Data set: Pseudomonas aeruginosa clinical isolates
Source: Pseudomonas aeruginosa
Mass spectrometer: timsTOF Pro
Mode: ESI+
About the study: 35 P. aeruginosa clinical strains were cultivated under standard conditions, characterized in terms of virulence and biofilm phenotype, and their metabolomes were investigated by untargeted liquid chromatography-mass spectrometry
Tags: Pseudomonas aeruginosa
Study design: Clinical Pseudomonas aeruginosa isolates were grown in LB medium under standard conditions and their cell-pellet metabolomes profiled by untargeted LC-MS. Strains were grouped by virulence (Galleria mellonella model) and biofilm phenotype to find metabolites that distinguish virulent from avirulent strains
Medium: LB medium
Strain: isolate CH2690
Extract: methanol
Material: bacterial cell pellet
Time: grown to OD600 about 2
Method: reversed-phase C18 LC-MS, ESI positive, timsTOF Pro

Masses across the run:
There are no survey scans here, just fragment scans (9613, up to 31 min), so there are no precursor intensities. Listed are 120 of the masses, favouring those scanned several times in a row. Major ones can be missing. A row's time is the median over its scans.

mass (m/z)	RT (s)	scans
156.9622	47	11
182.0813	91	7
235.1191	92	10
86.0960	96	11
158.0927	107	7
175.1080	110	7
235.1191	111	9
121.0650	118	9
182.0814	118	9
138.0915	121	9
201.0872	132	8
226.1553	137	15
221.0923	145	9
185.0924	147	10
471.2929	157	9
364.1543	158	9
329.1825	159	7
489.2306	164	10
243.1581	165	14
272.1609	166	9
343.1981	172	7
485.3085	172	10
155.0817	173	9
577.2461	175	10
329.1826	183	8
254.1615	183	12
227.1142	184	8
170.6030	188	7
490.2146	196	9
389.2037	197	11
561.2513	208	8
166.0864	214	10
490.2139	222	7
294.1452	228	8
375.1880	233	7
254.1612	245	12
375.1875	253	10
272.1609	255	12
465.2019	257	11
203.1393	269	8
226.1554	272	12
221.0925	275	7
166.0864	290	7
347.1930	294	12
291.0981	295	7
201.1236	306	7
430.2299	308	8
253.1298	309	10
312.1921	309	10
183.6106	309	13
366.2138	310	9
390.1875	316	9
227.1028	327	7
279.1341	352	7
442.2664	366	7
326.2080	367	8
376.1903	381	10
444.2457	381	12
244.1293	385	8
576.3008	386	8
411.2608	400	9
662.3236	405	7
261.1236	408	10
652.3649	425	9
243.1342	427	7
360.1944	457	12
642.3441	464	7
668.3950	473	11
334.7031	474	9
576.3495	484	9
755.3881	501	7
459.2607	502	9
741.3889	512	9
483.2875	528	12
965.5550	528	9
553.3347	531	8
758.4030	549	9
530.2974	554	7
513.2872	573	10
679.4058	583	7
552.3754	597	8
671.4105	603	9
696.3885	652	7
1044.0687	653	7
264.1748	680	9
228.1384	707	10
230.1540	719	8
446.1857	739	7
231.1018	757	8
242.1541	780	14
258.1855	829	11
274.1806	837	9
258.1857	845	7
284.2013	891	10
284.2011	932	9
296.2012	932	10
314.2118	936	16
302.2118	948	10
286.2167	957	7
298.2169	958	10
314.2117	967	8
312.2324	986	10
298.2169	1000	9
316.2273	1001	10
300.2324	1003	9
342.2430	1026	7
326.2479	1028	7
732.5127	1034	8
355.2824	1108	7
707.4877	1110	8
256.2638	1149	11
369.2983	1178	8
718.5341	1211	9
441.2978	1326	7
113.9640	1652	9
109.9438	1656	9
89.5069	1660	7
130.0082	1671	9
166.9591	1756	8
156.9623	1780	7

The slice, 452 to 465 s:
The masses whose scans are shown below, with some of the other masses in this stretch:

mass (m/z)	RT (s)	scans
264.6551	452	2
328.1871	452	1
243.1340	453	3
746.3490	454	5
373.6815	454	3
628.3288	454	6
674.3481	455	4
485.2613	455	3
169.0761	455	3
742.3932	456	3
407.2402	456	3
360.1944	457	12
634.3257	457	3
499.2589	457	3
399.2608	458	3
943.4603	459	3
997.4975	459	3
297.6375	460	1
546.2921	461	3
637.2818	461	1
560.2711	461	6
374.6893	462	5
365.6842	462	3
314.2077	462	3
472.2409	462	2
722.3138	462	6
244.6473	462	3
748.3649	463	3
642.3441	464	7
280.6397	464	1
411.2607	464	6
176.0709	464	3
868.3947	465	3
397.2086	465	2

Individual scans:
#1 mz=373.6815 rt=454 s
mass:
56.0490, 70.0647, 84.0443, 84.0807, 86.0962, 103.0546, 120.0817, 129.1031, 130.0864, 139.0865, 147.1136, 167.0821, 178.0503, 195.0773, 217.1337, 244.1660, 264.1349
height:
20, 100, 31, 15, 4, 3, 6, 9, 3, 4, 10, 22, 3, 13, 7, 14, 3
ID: Low-mass fragments fit 167.0821 C8H11N2O2+, 84.0807 C5H10N+, 84.0443 C4H6NO+, 70.0647 C4H8N+, 56.0490 C3H6N+. Often a marker: 84.0807 (lysine or pipecolate immonium), 84.0443 (glutamate or glutamine fragment), 70.0647 (proline immonium); isomers are possible.

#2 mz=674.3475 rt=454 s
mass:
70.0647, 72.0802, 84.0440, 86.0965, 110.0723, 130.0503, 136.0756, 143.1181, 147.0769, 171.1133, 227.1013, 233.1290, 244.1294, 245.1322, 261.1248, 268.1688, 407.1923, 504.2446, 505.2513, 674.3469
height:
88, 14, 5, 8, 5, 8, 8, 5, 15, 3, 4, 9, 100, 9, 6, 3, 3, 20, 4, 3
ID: Likely formula C30H49N7O9 ([M+Na]+, ion C30H49N7NaO9+). This ion alone may not settle the call.
Assigned peaks:
  70.0647 = C4H8N+
  72.0802 = C4H10N+
  84.0440 = C4H6NO+
  86.0965 = C5H12N+
  110.0723 = C5H8N3+
  130.0503 = C5H8NO3+
  136.0756 = C8H10NO+
  143.1181 = C7H15N2O+
  147.0769 = C5H11N2O3+
  233.1290 = C13H17N2O2+
  244.1294 = C10H18N3O4+
  261.1248 = C17H18NaO+
  674.3469 = C30H49N7NaO9+ (precursor)

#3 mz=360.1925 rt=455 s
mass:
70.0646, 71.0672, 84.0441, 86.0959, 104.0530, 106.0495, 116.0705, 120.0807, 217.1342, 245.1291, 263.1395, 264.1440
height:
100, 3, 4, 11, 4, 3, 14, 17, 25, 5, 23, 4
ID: Likely Pro-Pro-Phe, O=C(O)C(Cc1ccccc1)NC(=O)C1CCCN1C(=O)C1CCCN1 or a close isomer (C19H25N3O4, [M+H]+).
Assigned peaks:
  70.0646 = C4H8N+
  84.0441 = C4H6NO+
  86.0959 = C5H12N+
  116.0705 = C5H10NO2+
  120.0807 = C8H10N+
  217.1342 = C13H17N2O+
  245.1291 = C14H17N2O2+
  263.1395 = C14H19N2O3+ (C5H7NO lost)

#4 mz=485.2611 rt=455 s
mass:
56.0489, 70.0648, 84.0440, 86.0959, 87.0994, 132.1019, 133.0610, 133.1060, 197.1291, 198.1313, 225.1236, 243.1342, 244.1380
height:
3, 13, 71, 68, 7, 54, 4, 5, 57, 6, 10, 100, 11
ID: Best ion formula, uncertain: C22H37N4O8+.
Assigned peaks:
  70.0648 = C4H8N+
  84.0440 = C4H6NO+
  86.0959 = C5H12N+
  132.1019 = C6H14NO2+
  197.1291 = C10H17N2O2+
  225.1236 = C11H17N2O3+
  243.1342 = C11H19N2O4+

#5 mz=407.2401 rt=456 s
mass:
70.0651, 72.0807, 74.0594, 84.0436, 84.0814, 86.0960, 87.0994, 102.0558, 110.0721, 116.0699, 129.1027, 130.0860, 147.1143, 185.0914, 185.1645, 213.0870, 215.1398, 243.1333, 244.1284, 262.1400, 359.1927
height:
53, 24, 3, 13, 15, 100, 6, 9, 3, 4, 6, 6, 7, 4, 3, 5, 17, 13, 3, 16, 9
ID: Low-mass fragments fit 129.1027 C6H13N2O+, 86.0960 C5H12N+, 84.0814 C5H10N+, 72.0807 C4H10N+, 70.0651 C4H8N+. Often a marker: 86.0960 (leucine or isoleucine immonium), 70.0651 (proline immonium); isomers are possible.

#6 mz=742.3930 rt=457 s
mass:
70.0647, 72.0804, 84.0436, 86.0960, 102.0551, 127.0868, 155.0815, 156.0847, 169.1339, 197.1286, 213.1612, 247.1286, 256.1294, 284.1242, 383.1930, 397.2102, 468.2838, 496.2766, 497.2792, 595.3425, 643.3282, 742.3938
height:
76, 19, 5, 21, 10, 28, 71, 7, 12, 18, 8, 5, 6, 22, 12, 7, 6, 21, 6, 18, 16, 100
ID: Low-mass fragments fit 169.1339 C9H17N2O+, 155.0815 C7H11N2O2+, 127.0868 C6H11N2O+, 102.0551 C4H8NO2+, 86.0960 C5H12N+, 72.0804 C4H10N+, 70.0647 C4H8N+. Often a marker: 86.0960 (leucine or isoleucine immonium), 70.0647 (proline immonium); isomers are possible.

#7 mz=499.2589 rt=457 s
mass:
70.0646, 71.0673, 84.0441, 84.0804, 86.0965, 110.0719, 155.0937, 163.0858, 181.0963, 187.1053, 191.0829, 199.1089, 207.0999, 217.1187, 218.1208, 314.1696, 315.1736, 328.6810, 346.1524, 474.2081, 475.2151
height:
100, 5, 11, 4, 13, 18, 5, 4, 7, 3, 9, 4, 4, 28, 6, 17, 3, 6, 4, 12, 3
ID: Low-mass fragments fit 86.0965 C5H12N+, 84.0441 C4H6NO+, 70.0646 C4H8N+. Often a marker: 70.0646 (proline immonium); isomers are possible.

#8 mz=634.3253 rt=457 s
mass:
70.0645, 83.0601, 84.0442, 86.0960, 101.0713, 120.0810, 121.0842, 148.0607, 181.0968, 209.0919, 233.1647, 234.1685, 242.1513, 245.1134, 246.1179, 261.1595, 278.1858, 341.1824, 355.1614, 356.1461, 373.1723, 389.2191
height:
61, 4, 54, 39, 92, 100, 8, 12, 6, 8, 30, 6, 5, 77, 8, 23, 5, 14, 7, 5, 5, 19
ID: Low-mass fragments fit 148.0607 C5H10NO4+, 120.0810 C8H10N+, 101.0713 C4H9N2O+, 86.0960 C5H12N+, 84.0442 C4H6NO+, 70.0645 C4H8N+. Often a marker: 120.0810 (phenylalanine immonium), 86.0960 (leucine or isoleucine immonium), 84.0442 (glutamate or glutamine fragment); isomers are possible.

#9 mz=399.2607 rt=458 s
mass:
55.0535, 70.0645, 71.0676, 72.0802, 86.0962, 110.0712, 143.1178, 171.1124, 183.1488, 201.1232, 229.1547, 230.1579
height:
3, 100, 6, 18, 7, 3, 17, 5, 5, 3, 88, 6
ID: Tentatively CCC(C)C(NC(=O)C1CCCN1C(=O)C(NC(=O)C(C)N)C(C)C)C(=O)O or a related isomer (C19H34N4O5, [M+H]+).
Chance of each structure for C19H34N4O5 [M+H]+:
  CCC(C)C(NC(=O)C1CCCN1C(=O)C(NC(=O)C(C)N)C(C)C)C(=O)O: 0.36
  CC(C)CC(NC(=O)C1CCCN1C(=O)C(NC(=O)C(C)N)C(C)C)C(=O)O (in silico): 0.03
  something else: 0.61
Assigned peaks:
  70.0645 = C4H8N+
  72.0802 = C4H10N+
  86.0962 = C5H12N+
  143.1178 = C7H15N2O+
  171.1124 = C8H15N2O2+
  183.1488 = C10H19N2O+
  229.1547 = C11H21N2O3+

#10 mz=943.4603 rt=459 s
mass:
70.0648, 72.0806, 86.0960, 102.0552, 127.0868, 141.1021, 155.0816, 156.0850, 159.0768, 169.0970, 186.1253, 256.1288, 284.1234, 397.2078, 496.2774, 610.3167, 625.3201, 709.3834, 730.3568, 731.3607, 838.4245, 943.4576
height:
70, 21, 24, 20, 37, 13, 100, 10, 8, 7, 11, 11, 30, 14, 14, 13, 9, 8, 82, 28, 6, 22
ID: Low-mass fragments fit 159.0768 C6H11N2O3+, 155.0816 C7H11N2O2+, 127.0868 C6H11N2O+, 102.0552 C4H8NO2+, 86.0960 C5H12N+, 72.0806 C4H10N+, 70.0648 C4H8N+. Often a marker: 86.0960 (leucine or isoleucine immonium), 70.0648 (proline immonium); isomers are possible.

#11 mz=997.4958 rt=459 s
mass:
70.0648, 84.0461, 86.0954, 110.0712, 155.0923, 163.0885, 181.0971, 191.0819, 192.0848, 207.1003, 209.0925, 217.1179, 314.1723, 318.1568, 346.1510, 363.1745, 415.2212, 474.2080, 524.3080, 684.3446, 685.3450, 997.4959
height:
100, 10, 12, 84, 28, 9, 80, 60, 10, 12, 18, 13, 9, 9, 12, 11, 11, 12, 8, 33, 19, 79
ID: Low-mass fragments fit 155.0923 C6H11N4O+, 110.0712 C5H8N3+, 70.0648 C4H8N+. Often a marker: 110.0712 (histidine immonium), 70.0648 (proline immonium); isomers are possible.

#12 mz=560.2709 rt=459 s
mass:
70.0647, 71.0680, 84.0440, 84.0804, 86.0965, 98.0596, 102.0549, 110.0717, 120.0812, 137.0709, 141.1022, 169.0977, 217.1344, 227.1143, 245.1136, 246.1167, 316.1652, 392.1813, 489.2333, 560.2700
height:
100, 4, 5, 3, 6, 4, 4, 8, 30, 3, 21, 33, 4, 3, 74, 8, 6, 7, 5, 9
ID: Likely CC(N)C(=O)N1CCCC1C(=O)NC(Cc1ccccc1)C(=O)N1CCCC1C(=O)NC(CCC(=O)O)C(=O)O or a close isomer (C27H37N5O8, [M+H]+).
Assigned peaks:
  70.0647 = C4H8N+
  84.0440 = C4H6NO+
  86.0965 = C5H12N+
  102.0549 = C4H8NO2+
  110.0717 = C5H8N3+
  120.0812 = C8H10N+
  141.1022 = C7H13N2O+
  169.0977 = C8H13N2O2+
  245.1136 = C10H17N2O5+
  316.1652 = C17H22N3O3+
  392.1813 = C19H26N3O6+
  489.2333 = C24H33N4O7+ (C3H5NO lost)
  560.2700 = C27H38N5O8+ (precursor)

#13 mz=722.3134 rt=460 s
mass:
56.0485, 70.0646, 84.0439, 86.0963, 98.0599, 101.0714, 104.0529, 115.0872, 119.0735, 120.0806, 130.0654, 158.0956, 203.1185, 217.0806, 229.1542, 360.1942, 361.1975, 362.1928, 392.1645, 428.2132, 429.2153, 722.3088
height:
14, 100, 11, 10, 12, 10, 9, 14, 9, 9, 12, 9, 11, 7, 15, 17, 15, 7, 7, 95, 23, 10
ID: Low-mass fragments fit 130.0654 C9H8N+, 120.0806 C8H10N+, 115.0872 C5H11N2O+, 101.0714 C4H9N2O+, 98.0599 C5H8NO+, 86.0963 C5H12N+, 84.0439 C4H6NO+, 70.0646 C4H8N+. Often a marker: 70.0646 (proline immonium); isomers are possible.

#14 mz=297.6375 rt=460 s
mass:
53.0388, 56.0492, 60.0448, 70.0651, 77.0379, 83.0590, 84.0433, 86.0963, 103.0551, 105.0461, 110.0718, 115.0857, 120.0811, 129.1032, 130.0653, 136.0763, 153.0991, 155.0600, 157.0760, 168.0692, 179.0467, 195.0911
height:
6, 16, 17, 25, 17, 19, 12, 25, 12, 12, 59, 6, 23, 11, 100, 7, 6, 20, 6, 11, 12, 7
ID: Low-mass fragments fit 86.0963 C5H12N+, 70.0651 C4H8N+, 60.0448 C2H6NO+, 56.0492 C3H6N+, 53.0388 C4H5+. Often a marker: 86.0963 (leucine or isoleucine immonium), 70.0651 (proline immonium); isomers are possible.

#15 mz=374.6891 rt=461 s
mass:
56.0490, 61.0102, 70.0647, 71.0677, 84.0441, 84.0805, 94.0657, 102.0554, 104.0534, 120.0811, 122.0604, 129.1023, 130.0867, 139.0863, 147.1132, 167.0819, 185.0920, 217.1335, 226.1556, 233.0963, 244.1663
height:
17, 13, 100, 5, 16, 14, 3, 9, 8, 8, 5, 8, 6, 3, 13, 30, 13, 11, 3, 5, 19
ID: Low-mass fragments fit 167.0819 C8H11N2O2+, 147.1132 C6H15N2O2+, 130.0867 C6H12NO2+, 129.1023 C6H13N2O+, 120.0811 C8H10N+, 102.0554 C4H8NO2+, 84.0805 C5H10N+, 84.0441 C4H6NO+, 70.0647 C4H8N+, 56.0490 C3H6N+. Often a marker: 84.0441 (glutamate or glutamine fragment), 70.0647 (proline immonium); isomers are possible.

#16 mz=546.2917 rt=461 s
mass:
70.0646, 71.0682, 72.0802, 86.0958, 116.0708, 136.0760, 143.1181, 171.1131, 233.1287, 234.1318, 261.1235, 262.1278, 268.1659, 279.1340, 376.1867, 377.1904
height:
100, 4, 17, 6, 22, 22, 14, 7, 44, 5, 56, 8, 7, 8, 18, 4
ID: Tentatively CC(N)C(=O)NC(C(=O)N1CCCC1C(=O)NC(Cc1ccc(O)cc1)C(=O)N1CCCC1C(=O)O)C(C)C or a related isomer (C27H39N5O7, [M+H]+).
Assigned peaks:
  70.0646 = C4H8N+
  72.0802 = C4H10N+
  86.0958 = C5H12N+
  116.0708 = C5H10NO2+
  136.0760 = C8H10NO+
  143.1181 = C7H15N2O+
  171.1131 = C8H15N2O2+
  233.1287 = C13H17N2O2+
  261.1235 = C14H17N2O3+
  268.1659 = C13H22N3O3+
  279.1340 = C14H19N2O4+
  376.1867 = C19H26N3O5+

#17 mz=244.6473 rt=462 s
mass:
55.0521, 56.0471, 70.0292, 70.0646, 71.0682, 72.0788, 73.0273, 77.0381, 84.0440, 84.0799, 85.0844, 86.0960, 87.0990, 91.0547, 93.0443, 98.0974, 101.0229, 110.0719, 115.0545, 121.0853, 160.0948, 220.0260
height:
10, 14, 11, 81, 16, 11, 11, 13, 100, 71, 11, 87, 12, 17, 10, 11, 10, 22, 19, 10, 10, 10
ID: Unknown.

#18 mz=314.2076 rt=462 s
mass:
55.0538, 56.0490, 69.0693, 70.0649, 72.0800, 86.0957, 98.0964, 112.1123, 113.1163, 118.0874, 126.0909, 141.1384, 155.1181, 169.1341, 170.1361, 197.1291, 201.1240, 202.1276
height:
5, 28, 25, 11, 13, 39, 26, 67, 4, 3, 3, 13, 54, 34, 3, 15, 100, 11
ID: Likely formula C15H27N3O4 ([M+H]+, ion C15H28N3O4+).
Assigned peaks:
  55.0538 = C4H7+
  56.0490 = C3H6N+
  69.0693 = C5H9+
  70.0649 = C4H8N+
  72.0800 = C4H10N+
  86.0957 = C5H12N+
  98.0964 = C6H12N+
  112.1123 = C7H14N+
  141.1384 = C8H17N2+
  155.1181 = C8H15N2O+
  169.1341 = C9H17N2O+
  197.1291 = C10H17N2O2+
  201.1240 = C9H17N2O3+

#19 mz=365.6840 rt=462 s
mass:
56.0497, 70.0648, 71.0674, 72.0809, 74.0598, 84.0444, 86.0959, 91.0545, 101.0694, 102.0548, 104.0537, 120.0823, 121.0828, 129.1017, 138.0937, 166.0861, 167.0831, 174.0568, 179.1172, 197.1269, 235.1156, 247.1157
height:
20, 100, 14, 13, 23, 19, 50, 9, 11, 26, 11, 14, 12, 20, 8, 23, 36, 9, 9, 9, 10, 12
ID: Low-mass fragments fit 102.0548 C4H8NO2+, 91.0545 C7H7+, 86.0959 C5H12N+, 84.0444 C4H6NO+, 74.0598 C3H8NO+, 72.0809 C4H10N+, 70.0648 C4H8N+, 56.0497 C3H6N+. Often a marker: 86.0959 (leucine or isoleucine immonium), 84.0444 (glutamate or glutamine fragment), 70.0648 (proline immonium); isomers are possible.

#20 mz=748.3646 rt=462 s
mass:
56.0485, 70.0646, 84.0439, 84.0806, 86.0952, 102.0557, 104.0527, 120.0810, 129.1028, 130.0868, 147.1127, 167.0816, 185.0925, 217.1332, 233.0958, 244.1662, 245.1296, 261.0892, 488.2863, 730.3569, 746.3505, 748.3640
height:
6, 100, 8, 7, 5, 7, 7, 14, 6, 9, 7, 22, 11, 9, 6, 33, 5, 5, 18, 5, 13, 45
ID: Formula candidates: C37H54N3O13+ 0.29. Low-mass fragments fit 167.0816 C8H11N2O2+, 147.1127 C6H15N2O2+, 130.0868 C6H12NO2+, 129.1028 C6H13N2O+, 120.0810 C8H10N+, 102.0557 C4H8NO2+, 84.0806 C5H10N+, 84.0439 C4H6NO+, 70.0646 C4H8N+. Often a marker: 70.0646 (proline immonium); isomers are possible.

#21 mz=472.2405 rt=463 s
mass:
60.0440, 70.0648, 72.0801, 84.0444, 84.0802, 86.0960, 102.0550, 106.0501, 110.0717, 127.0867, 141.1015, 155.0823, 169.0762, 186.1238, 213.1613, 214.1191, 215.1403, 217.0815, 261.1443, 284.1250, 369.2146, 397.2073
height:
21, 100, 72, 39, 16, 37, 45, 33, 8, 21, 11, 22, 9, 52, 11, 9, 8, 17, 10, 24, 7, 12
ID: Best ion formula, uncertain: C20H34N5O8+. This spectrum alone may not be enough to confirm it.
Assigned peaks:
  60.0440 = C2H6NO+
  70.0648 = C4H8N+
  72.0801 = C4H10N+
  84.0444 = C4H6NO+
  84.0802 = C5H10N+
  86.0960 = C5H12N+
  102.0550 = C4H8NO2+
  106.0501 = C3H8NO3+
  110.0717 = C5H8N3+
  127.0867 = C6H11N2O+
  141.1015 = C7H13N2O+
  155.0823 = C7H11N2O2+
  169.0762 = C11H9N2+
  186.1238 = C8H16N3O2+
  214.1191 = C9H16N3O3+
  217.0815 = C8H13N2O5+
  261.1443 = C11H21N2O5+
  284.1250 = C12H18N3O5+
  369.2146 = C17H29N4O5+
  397.2073 = C18H29N4O6+ (C2H5NO2 lost)

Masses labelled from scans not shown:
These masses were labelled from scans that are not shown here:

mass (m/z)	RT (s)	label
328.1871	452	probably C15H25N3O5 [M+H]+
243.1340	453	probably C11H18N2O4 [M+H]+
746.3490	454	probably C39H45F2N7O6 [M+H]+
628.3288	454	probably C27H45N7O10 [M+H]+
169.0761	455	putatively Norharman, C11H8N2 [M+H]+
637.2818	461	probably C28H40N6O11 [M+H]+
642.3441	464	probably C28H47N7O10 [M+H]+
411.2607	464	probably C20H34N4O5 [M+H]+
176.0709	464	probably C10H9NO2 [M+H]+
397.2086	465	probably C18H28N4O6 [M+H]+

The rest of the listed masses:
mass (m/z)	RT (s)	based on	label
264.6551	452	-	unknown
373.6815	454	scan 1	unknown
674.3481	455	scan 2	probably C30H49N7O9 [M+Na]+
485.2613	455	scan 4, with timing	probably [2M+H]+ of the molecule that gives 243.1340 (C11H18N2O4)
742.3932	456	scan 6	unknown
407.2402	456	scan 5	unknown
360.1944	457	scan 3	likely Pro-Pro-Phe or an isomer, C19H25N3O4 [M+H]+
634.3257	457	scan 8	unknown
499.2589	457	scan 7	unknown
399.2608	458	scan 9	tentatively CCC(C)C(NC(=O)C1CCCN1C(=O)C(NC(=O)C(C)N)C(C)C)C(=O)O or an isomer, C19H34N4O5 [M+H]+
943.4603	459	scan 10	unknown
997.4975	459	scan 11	unknown
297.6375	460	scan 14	unknown
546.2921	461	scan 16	tentatively CC(N)C(=O)NC(C(=O)N1CCCC1C(=O)NC(Cc1ccc(O)cc1)C(=O)N1CCCC1C(=O)O)C(C)C or an isomer, C27H39N5O7 [M+H]+
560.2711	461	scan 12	likely CC(N)C(=O)N1CCCC1C(=O)NC(Cc1ccccc1)C(=O)N1CCCC1C(=O)NC(CCC(=O)O)C(=O)O or an isomer, C27H37N5O8 [M+H]+
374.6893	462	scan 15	unknown
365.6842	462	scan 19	unknown
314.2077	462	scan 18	probably C15H27N3O4 [M+H]+
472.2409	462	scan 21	tentatively C20H34N5O8+
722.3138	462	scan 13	unknown
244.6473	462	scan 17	unknown
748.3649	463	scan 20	unknown
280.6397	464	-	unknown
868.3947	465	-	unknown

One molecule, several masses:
- At 453 s, 2 masses probably come from one molecule, C11H18N2O4: 243.1340 [M+H]+ and 485.2613 [2M+H]+.